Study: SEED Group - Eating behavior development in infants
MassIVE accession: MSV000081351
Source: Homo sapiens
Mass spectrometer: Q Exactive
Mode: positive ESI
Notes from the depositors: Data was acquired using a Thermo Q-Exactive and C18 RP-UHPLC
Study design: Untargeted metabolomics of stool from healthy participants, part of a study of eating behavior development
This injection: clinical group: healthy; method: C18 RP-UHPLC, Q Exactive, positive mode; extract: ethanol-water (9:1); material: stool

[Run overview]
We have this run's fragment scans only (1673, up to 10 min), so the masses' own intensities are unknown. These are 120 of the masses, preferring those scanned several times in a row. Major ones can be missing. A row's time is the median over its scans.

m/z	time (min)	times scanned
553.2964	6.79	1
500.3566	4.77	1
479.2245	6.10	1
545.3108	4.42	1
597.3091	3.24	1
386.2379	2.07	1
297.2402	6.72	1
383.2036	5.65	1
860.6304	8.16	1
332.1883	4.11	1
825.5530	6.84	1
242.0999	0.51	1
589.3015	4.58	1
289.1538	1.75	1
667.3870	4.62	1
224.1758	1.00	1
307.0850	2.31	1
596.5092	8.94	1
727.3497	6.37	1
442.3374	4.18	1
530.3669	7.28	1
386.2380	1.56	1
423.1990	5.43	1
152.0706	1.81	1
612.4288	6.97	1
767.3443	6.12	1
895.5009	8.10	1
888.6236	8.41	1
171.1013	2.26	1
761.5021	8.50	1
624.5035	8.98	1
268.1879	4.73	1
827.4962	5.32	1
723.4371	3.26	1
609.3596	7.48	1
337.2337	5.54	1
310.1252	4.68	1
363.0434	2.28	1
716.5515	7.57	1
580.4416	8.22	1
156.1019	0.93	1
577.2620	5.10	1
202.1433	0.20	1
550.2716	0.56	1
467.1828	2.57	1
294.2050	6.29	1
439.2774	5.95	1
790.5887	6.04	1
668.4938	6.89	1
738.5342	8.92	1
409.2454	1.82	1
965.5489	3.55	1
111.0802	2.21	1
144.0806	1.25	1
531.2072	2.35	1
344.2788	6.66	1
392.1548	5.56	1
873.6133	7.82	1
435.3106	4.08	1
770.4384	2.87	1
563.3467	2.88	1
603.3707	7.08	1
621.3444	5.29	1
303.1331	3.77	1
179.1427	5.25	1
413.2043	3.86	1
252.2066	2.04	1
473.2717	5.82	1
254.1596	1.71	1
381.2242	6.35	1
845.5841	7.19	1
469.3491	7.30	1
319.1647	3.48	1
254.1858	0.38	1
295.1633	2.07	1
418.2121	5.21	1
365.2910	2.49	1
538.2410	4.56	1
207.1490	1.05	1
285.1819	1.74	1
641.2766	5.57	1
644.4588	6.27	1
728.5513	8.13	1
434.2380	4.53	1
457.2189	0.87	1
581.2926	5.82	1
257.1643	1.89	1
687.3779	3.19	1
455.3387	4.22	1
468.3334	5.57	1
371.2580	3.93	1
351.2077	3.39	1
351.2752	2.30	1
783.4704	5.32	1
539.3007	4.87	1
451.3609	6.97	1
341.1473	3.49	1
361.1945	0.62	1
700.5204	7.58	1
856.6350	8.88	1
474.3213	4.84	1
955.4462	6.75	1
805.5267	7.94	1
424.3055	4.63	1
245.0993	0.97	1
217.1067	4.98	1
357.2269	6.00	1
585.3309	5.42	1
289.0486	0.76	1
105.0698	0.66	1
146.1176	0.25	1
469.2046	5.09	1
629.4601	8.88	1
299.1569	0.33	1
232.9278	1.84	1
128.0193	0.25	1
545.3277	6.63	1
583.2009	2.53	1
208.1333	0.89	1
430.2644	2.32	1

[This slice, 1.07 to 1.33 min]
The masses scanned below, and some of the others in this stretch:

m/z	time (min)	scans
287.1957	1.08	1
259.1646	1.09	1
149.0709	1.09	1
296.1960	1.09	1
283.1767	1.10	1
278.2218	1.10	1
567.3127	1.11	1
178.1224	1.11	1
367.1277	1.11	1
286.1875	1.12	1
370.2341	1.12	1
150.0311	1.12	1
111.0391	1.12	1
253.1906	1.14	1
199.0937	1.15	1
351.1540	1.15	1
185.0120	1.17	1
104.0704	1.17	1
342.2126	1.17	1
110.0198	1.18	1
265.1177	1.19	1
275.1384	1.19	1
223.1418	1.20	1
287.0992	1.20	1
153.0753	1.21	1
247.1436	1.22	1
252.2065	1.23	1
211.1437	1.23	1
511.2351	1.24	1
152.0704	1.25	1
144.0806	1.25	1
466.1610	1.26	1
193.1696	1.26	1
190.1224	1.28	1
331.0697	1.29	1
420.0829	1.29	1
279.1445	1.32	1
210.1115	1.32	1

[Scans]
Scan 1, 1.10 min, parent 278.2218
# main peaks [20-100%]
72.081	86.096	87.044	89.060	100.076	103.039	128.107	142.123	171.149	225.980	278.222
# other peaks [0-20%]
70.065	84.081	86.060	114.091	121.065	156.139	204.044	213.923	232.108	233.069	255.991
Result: Fragments with one fitting formula: 171.149 C9H19N2O+, 156.139 C9H18NO+, 142.123 C8H16NO+, 128.107 C7H14NO+, 121.065 C8H9O+, 114.091 C6H12NO+, 100.076 C5H10NO+, 86.096 C5H12N+, 86.060 C4H8NO+, 84.081 C5H10N+, 72.081 C4H10N+, 70.065 C4H8N+. Often a marker: 86.096 (leucine or isoleucine immonium), 70.065 (proline immonium); isomers are possible.

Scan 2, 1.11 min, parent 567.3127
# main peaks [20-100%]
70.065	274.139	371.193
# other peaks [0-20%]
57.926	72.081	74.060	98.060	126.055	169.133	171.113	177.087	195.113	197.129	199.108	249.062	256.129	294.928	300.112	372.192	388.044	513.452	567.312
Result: Best ion formula, uncertain: C26H43N6O8+. Another ion of the same compound would help confirm this.
Annotated peaks:
70.065 C4H8N+
126.055 C6H8NO2+
169.133 C9H17N2O+
171.113 C8H15N2O2+
177.087 C6H13N2O4+
197.129 C10H17N2O2+
199.108 C9H15N2O3+
274.139 C11H20N3O5+
371.193 C16H27N4O6+ loss of C10H16N2O2
567.312 C26H43N6O8+ (precursor)

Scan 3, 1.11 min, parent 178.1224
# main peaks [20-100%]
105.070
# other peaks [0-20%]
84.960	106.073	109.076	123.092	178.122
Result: Ion formula C11H16NO+; adduct and structure open. Likely class: Benzene and substituted derivatives.
Annotated peaks:
105.070 C8H9+ loss of C3H7NO
178.122 C11H16NO+ (precursor)

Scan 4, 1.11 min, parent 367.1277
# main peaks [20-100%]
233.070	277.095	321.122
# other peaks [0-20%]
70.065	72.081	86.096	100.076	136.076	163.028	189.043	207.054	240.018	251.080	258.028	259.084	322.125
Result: Neutral losses: CH2O2 to 321.122. Tentative formulas, best first: C12H23N4O7S+, score 0.25.

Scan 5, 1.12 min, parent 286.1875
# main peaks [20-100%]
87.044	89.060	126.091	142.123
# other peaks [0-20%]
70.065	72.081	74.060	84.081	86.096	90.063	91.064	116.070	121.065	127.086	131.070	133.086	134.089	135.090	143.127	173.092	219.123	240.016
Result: Best ion formula, uncertain: C12H24N5O3+. Another ion of the same compound would help confirm this.
Annotated peaks:
70.065 C4H8N+
72.081 C4H10N+
74.060 C3H8NO+
84.081 C5H10N+
86.096 C5H12N+
87.044 C4H7O2+ loss of C8H17N5O
116.070 C5H10NO2+ loss of C7H14N4O
121.065 C8H9O+ loss of C4H15N5O2
126.091 C7H12NO+ loss of C5H12N4O2
127.086 C6H11N2O+ loss of C6H13N3O2
131.070 C6H11O3+ loss of C6H13N5
142.123 C8H16NO+ loss of C4H8N4O2
173.092 C7H13N2O3+ loss of C5H11N3

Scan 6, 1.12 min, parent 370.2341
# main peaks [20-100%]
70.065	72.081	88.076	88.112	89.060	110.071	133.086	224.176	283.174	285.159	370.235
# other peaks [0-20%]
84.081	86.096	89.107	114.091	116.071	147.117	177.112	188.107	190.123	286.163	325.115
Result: Neutral losses: C6H10O4 to 224.176. Fragments with one fitting formula: 147.117 C11H15+, 116.071 C5H10NO2+, 110.071 C5H8N3+, 89.107 C4H13N2+, 89.060 C4H9O2+, 88.112 C5H14N+, 88.076 C4H10NO+, 86.096 C5H12N+, 84.081 C5H10N+, 72.081 C4H10N+, 70.065 C4H8N+. Often a marker: 110.071 (histidine immonium), 89.060 (polyethylene glycol unit), 70.065 (proline immonium); isomers are possible.

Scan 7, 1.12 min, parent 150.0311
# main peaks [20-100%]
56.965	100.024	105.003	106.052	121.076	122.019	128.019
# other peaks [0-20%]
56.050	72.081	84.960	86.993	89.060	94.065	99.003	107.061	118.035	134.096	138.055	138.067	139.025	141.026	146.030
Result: Fragments with one fitting formula: 89.060 C4H9O2+, 56.050 C3H6N+. Often a marker: 89.060 (polyethylene glycol unit); isomers are possible.

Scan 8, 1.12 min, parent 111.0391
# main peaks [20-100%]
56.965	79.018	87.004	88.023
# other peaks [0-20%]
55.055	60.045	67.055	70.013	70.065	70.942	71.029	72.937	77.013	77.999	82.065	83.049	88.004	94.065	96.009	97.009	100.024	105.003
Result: No annotation.

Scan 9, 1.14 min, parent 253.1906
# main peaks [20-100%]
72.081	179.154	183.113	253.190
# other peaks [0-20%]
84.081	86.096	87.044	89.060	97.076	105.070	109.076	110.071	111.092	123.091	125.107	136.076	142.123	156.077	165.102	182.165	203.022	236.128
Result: Fragments with one fitting formula: 142.123 C8H16NO+, 136.076 C8H10NO+, 125.107 C7H13N2+, 123.091 C7H11N2+, 111.092 C6H11N2+, 109.076 C6H9N2+, 105.070 C8H9+, 97.076 C5H9N2+, 89.060 C4H9O2+, 87.044 C4H7O2+, 86.096 C5H12N+, 84.081 C5H10N+, 72.081 C4H10N+. Often a marker: 86.096 (leucine or isoleucine immonium); isomers are possible. Tentative formulas, best first: C14H25N2O2+, score 0.34.

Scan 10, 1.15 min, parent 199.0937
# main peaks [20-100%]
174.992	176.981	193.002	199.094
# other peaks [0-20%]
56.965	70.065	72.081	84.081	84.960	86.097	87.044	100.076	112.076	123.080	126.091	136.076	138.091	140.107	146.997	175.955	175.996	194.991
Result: Fragments with one fitting formula: 126.091 C7H12NO+, 87.044 C4H7O2+, 70.065 C4H8N+.

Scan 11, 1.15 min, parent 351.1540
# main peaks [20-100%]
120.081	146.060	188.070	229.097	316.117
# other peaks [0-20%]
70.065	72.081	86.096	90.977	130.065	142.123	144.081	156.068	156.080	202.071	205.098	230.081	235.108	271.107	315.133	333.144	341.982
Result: Likely metal adduct ion.

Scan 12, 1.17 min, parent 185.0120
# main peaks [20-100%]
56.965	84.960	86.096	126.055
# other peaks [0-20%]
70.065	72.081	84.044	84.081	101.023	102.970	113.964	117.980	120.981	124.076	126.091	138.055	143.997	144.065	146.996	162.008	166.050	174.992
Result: Fragments with one fitting formula: 84.044 C4H6NO+.

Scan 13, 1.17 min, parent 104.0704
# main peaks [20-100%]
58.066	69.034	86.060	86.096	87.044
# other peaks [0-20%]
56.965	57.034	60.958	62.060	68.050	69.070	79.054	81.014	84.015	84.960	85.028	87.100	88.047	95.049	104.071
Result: Tentatively gamma-Aminobutyric acid, NCCCC(=O)O or a related isomer (C4H9NO2, [M+H]+).
Possible structures for C4H9NO2 [M+H]+ (probability):
gamma-Aminobutyric acid, NCCCC(=O)O (0.40)
other (0.60)
Annotated peaks:
58.066 C3H8N+ loss of CH2O2
69.034 C4H5O+ loss of H2O + NH3
86.060 C4H8NO+ loss of H2O
87.044 C4H7O2+ loss of NH3
104.071 C4H10NO2+ (precursor)

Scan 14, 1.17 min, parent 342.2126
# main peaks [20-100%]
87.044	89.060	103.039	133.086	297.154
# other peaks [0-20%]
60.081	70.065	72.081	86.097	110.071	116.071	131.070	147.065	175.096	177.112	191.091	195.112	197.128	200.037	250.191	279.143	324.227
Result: Tentatively CCOC(=O)COCCOCCOCCOCCOCCO or a related isomer (C14H28O8, [M+NH4]+).
Possible structures for C14H28O8 [M+NH4]+ (probability):
CCOC(=O)COCCOCCOCCOCCOCCO (0.42)
other (0.58)
Annotated peaks:
87.044 C4H7O2+
89.060 C4H9O2+
103.039 C4H7O3+
131.070 C6H11O3+
147.065 C6H11O4+
175.096 C8H15O4+
177.112 C8H17O4+ loss of C6H15NO4
279.143 C12H23O7+
297.154 C12H25O8+ loss of C2H7N

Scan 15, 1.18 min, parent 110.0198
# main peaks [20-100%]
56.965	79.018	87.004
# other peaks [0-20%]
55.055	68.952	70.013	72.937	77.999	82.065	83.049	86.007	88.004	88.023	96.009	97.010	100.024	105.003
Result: Likely inorganic or metal-containing ion. This scan alone may not settle the call.

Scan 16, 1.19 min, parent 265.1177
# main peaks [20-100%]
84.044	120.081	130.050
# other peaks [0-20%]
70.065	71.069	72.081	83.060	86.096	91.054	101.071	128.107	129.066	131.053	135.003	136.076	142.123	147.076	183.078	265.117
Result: Formula C13H16N2O4, ion [M+H]+. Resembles Phenylacetylglutamine (NC(=O)CCC(NC(=O)Cc1ccccc1)C(=O)O) but not peak for peak; possibly an isomer. Class: Organic acids and derivatives > Carboxylic acids and derivatives.
Annotated peaks:
83.060 C4H7N2+ loss of C9H10O4
84.044 C4H6NO+ loss of C9H11NO3
91.054 C7H7+ loss of C6H10N2O4
101.071 C4H9N2O+ loss of C9H8O3
129.066 C5H9N2O2+ loss of C8H8O2
130.050 C5H8NO3+ loss of C8H9NO
136.076 C8H10NO+ loss of C5H7NO3
147.076 C5H11N2O3+ loss of C8H6O
265.117 C13H17N2O4+ (precursor)

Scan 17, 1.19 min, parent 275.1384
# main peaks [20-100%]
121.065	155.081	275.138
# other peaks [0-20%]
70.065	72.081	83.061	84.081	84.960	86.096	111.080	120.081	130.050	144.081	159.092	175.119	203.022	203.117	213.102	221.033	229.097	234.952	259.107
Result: Ion C15H19N2O3+, likely [M+H]+ of C15H18N2O3; structure open. This scan alone may not settle the call.
Annotated peaks:
70.065 C4H8N+
72.081 C4H10N+
83.061 C4H7N2+ loss of C11H12O3
84.081 C5H10N+ loss of C10H9NO3
86.096 C5H12N+ loss of C10H7NO3
111.080 C7H11O+ loss of C8H8N2O2
120.081 C8H10N+ loss of C7H9NO3
121.065 C8H9O+ loss of C7H10N2O2
130.050 C5H8NO3+ loss of C10H11N
144.081 C10H10N+ loss of C5H9NO3
155.081 C7H11N2O2+ loss of C8H8O
159.092 C10H11N2+ loss of C5H8O3
203.117 C12H15N2O+ loss of C3H4O2
213.102 C13H13N2O+ loss of C2H6O2
229.097 C13H13N2O2+ loss of C2H6O
259.107 C14H15N2O3+ loss of CH4
275.138 C15H19N2O3+ (precursor)

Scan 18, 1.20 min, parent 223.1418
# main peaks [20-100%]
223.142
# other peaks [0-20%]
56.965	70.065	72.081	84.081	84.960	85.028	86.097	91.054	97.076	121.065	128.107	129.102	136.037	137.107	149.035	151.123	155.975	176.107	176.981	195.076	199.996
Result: Ion C10H20N2NaO2+, likely [M+Na]+ of C10H20N2O2; structure open. Another ion of the same compound would help confirm this.
Annotated peaks:
70.065 C4H8N+ loss of C6H12NNaO2
72.081 C4H10N+ loss of C6H10NNaO2
84.081 C5H10N+ loss of C5H10NNaO2
85.028 C4H5O2+ loss of C6H15N2Na
86.097 C5H12N+ loss of C5H8NNaO2
91.054 C7H7+
97.076 C5H9N2+ loss of C5H11NaO2
121.065 C8H9O+
128.107 C7H14NO+ loss of C3H6NNaO
129.102 C6H13N2O+ loss of C4H7NaO
136.037 C5H7NNaO2+ loss of C5H13N
137.107 C8H13N2+
151.123 C9H15N2+
223.142 C10H20N2NaO2+ (precursor)

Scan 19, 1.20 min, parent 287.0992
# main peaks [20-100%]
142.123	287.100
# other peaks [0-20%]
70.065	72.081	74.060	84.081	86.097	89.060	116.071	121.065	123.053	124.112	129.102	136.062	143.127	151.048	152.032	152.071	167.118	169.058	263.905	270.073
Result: Comes out with scan 16, and the two masses fit one molecule, C13H16N2O4, as [M+H]+ there and [M+Na]+ here. So this ion is probably C13H16N2NaO4+.

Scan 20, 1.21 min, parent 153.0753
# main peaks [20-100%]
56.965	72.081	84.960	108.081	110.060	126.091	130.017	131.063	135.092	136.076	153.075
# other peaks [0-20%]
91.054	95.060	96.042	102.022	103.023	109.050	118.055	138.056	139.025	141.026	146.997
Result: Fragments with one fitting formula: 110.060 C6H8NO+, 95.060 C5H7N2+.

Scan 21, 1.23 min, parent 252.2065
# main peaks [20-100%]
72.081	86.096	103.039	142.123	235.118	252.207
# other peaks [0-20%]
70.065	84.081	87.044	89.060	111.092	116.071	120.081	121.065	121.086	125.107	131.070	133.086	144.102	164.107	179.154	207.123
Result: Fragments with one fitting formula: 164.107 C10H14NO+, 142.123 C8H16NO+, 125.107 C7H13N2+, 121.065 C8H9O+, 120.081 C8H10N+, 111.092 C6H11N2+, 86.096 C5H12N+, 84.081 C5H10N+, 72.081 C4H10N+, 70.065 C4H8N+. Often a marker: 120.081 (phenylalanine immonium), 86.096 (leucine or isoleucine immonium), 84.081 (lysine or pipecolate immonium); isomers are possible.

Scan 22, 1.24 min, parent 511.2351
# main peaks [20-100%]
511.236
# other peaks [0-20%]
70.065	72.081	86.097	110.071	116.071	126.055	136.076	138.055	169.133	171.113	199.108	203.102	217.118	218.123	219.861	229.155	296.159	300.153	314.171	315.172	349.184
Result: Neutral losses: C6H10O5 to 349.184. Fragments with one fitting formula: 136.076 C8H10NO+, 126.055 C6H8NO2+, 116.071 C5H10NO2+, 86.097 C5H12N+, 72.081 C4H10N+, 70.065 C4H8N+. Often a marker: 86.097 (leucine or isoleucine immonium), 70.065 (proline immonium); isomers are possible.

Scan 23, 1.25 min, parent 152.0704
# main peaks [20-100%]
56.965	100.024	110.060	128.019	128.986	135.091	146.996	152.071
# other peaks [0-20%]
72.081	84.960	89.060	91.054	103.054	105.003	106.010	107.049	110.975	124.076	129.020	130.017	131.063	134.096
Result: Ion C8H10NO2+, likely [M+H]+ of C8H9NO2; structure open.

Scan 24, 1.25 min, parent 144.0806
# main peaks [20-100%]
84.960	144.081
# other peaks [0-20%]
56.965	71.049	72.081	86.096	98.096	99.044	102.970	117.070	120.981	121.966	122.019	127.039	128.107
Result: Best ion formula, uncertain: C10H10N+. Some main peaks are unassigned, so the spectrum may be mixed.

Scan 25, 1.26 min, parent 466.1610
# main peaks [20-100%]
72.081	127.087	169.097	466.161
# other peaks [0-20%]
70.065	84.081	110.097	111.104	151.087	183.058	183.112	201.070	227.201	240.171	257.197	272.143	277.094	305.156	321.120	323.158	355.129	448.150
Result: Neutral losses: H2O to 448.150. Fragments with one fitting formula: 127.087 C6H11N2O+, 84.081 C5H10N+, 72.081 C4H10N+, 70.065 C4H8N+. Often a marker: 70.065 (proline immonium); isomers are possible. Tentative formulas, best first: C19H29N3NaO7S+, score 0.14.

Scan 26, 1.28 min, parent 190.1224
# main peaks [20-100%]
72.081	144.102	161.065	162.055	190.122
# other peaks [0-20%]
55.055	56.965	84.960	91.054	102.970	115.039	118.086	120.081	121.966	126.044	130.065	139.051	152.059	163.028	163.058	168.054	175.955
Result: Best ion formula, uncertain: C12H16NO+.

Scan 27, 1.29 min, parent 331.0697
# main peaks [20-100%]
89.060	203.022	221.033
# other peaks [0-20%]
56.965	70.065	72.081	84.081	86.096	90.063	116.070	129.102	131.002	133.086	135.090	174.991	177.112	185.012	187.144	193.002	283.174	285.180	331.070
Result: Fragments with one fitting formula: 116.070 C5H10NO2+, 89.060 C4H9O2+, 86.096 C5H12N+, 84.081 C5H10N+, 72.081 C4H10N+, 70.065 C4H8N+. Often a marker: 89.060 (polyethylene glycol unit); isomers are possible. Tentative formulas, best first: C11H15N4O6S+, score 0.22.

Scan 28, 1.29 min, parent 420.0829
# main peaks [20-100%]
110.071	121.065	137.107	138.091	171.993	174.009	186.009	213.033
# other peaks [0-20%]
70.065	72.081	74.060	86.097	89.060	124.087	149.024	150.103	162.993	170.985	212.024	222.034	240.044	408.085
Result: Tentative formulas, best first: C16H17F3N3O5S+, score 0.56. Top candidate: [M+H]+ of C16H16F3N3O5S. Assuming C16H17F3N3O5S+: fragment formulas: 138.091 C8H12NO+, 137.107 C8H13N2+, 124.087 C6H10N3+, 121.065 C8H9O+, 110.071 C5H8N3+, 89.060 C4H9O2+, 86.097 C5H12N+, 74.060 C3H8NO+, 72.081 C4H10N+, 70.065 C4H8N+.

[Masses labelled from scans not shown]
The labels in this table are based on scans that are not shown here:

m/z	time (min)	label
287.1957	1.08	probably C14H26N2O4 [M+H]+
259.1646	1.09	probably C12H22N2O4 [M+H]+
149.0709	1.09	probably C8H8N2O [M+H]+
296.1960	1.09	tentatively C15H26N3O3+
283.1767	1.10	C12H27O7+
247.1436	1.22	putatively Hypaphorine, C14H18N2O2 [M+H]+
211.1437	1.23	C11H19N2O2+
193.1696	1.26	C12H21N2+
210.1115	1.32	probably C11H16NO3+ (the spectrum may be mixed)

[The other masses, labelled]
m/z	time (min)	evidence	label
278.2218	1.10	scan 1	not assigned
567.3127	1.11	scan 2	tentatively C26H43N6O8+
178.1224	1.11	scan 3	C11H16NO+
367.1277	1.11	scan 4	not assigned
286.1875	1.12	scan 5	tentatively C12H24N5O3+
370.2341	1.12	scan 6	not assigned
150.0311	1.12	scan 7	not assigned
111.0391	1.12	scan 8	not assigned
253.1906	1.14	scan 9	not assigned
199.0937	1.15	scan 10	not assigned
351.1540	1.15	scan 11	probably a metal adduct ion
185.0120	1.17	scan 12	not assigned
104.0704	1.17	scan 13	tentatively gamma-Aminobutyric acid or an isomer, C4H9NO2 [M+H]+
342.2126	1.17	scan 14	tentatively CCOC(=O)COCCOCCOCCOCCOCCO or an isomer, C14H28O8 [M+NH4]+, usually a lab contaminant
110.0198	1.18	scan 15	probably an inorganic or metal-containing ion
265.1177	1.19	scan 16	tentatively Phenylacetylglutamine or an isomer, C13H16N2O4 [M+H]+
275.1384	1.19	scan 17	probably C15H18N2O3 [M+H]+
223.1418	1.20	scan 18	probably C10H20N2O2 [M+Na]+
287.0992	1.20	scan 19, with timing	probably [M+Na]+ of the molecule that gives 265.1177 (tentatively Phenylacetylglutamine or an isomer)
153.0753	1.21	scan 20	not assigned
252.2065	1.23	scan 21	not assigned
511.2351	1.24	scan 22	not assigned
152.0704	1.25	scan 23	probably C8H9NO2 [M+H]+
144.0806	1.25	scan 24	tentatively C10H10N+ (the spectrum may be mixed)
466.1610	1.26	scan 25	not assigned
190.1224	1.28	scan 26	tentatively C12H16NO+
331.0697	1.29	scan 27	not assigned
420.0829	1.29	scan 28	not assigned
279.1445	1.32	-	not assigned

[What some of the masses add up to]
- At 1.19 min, 2 masses probably come from one molecule, tentatively Phenylacetylglutamine or an isomer (C13H16N2O4): 265.1177 [M+H]+ and 287.0992 [M+Na]+.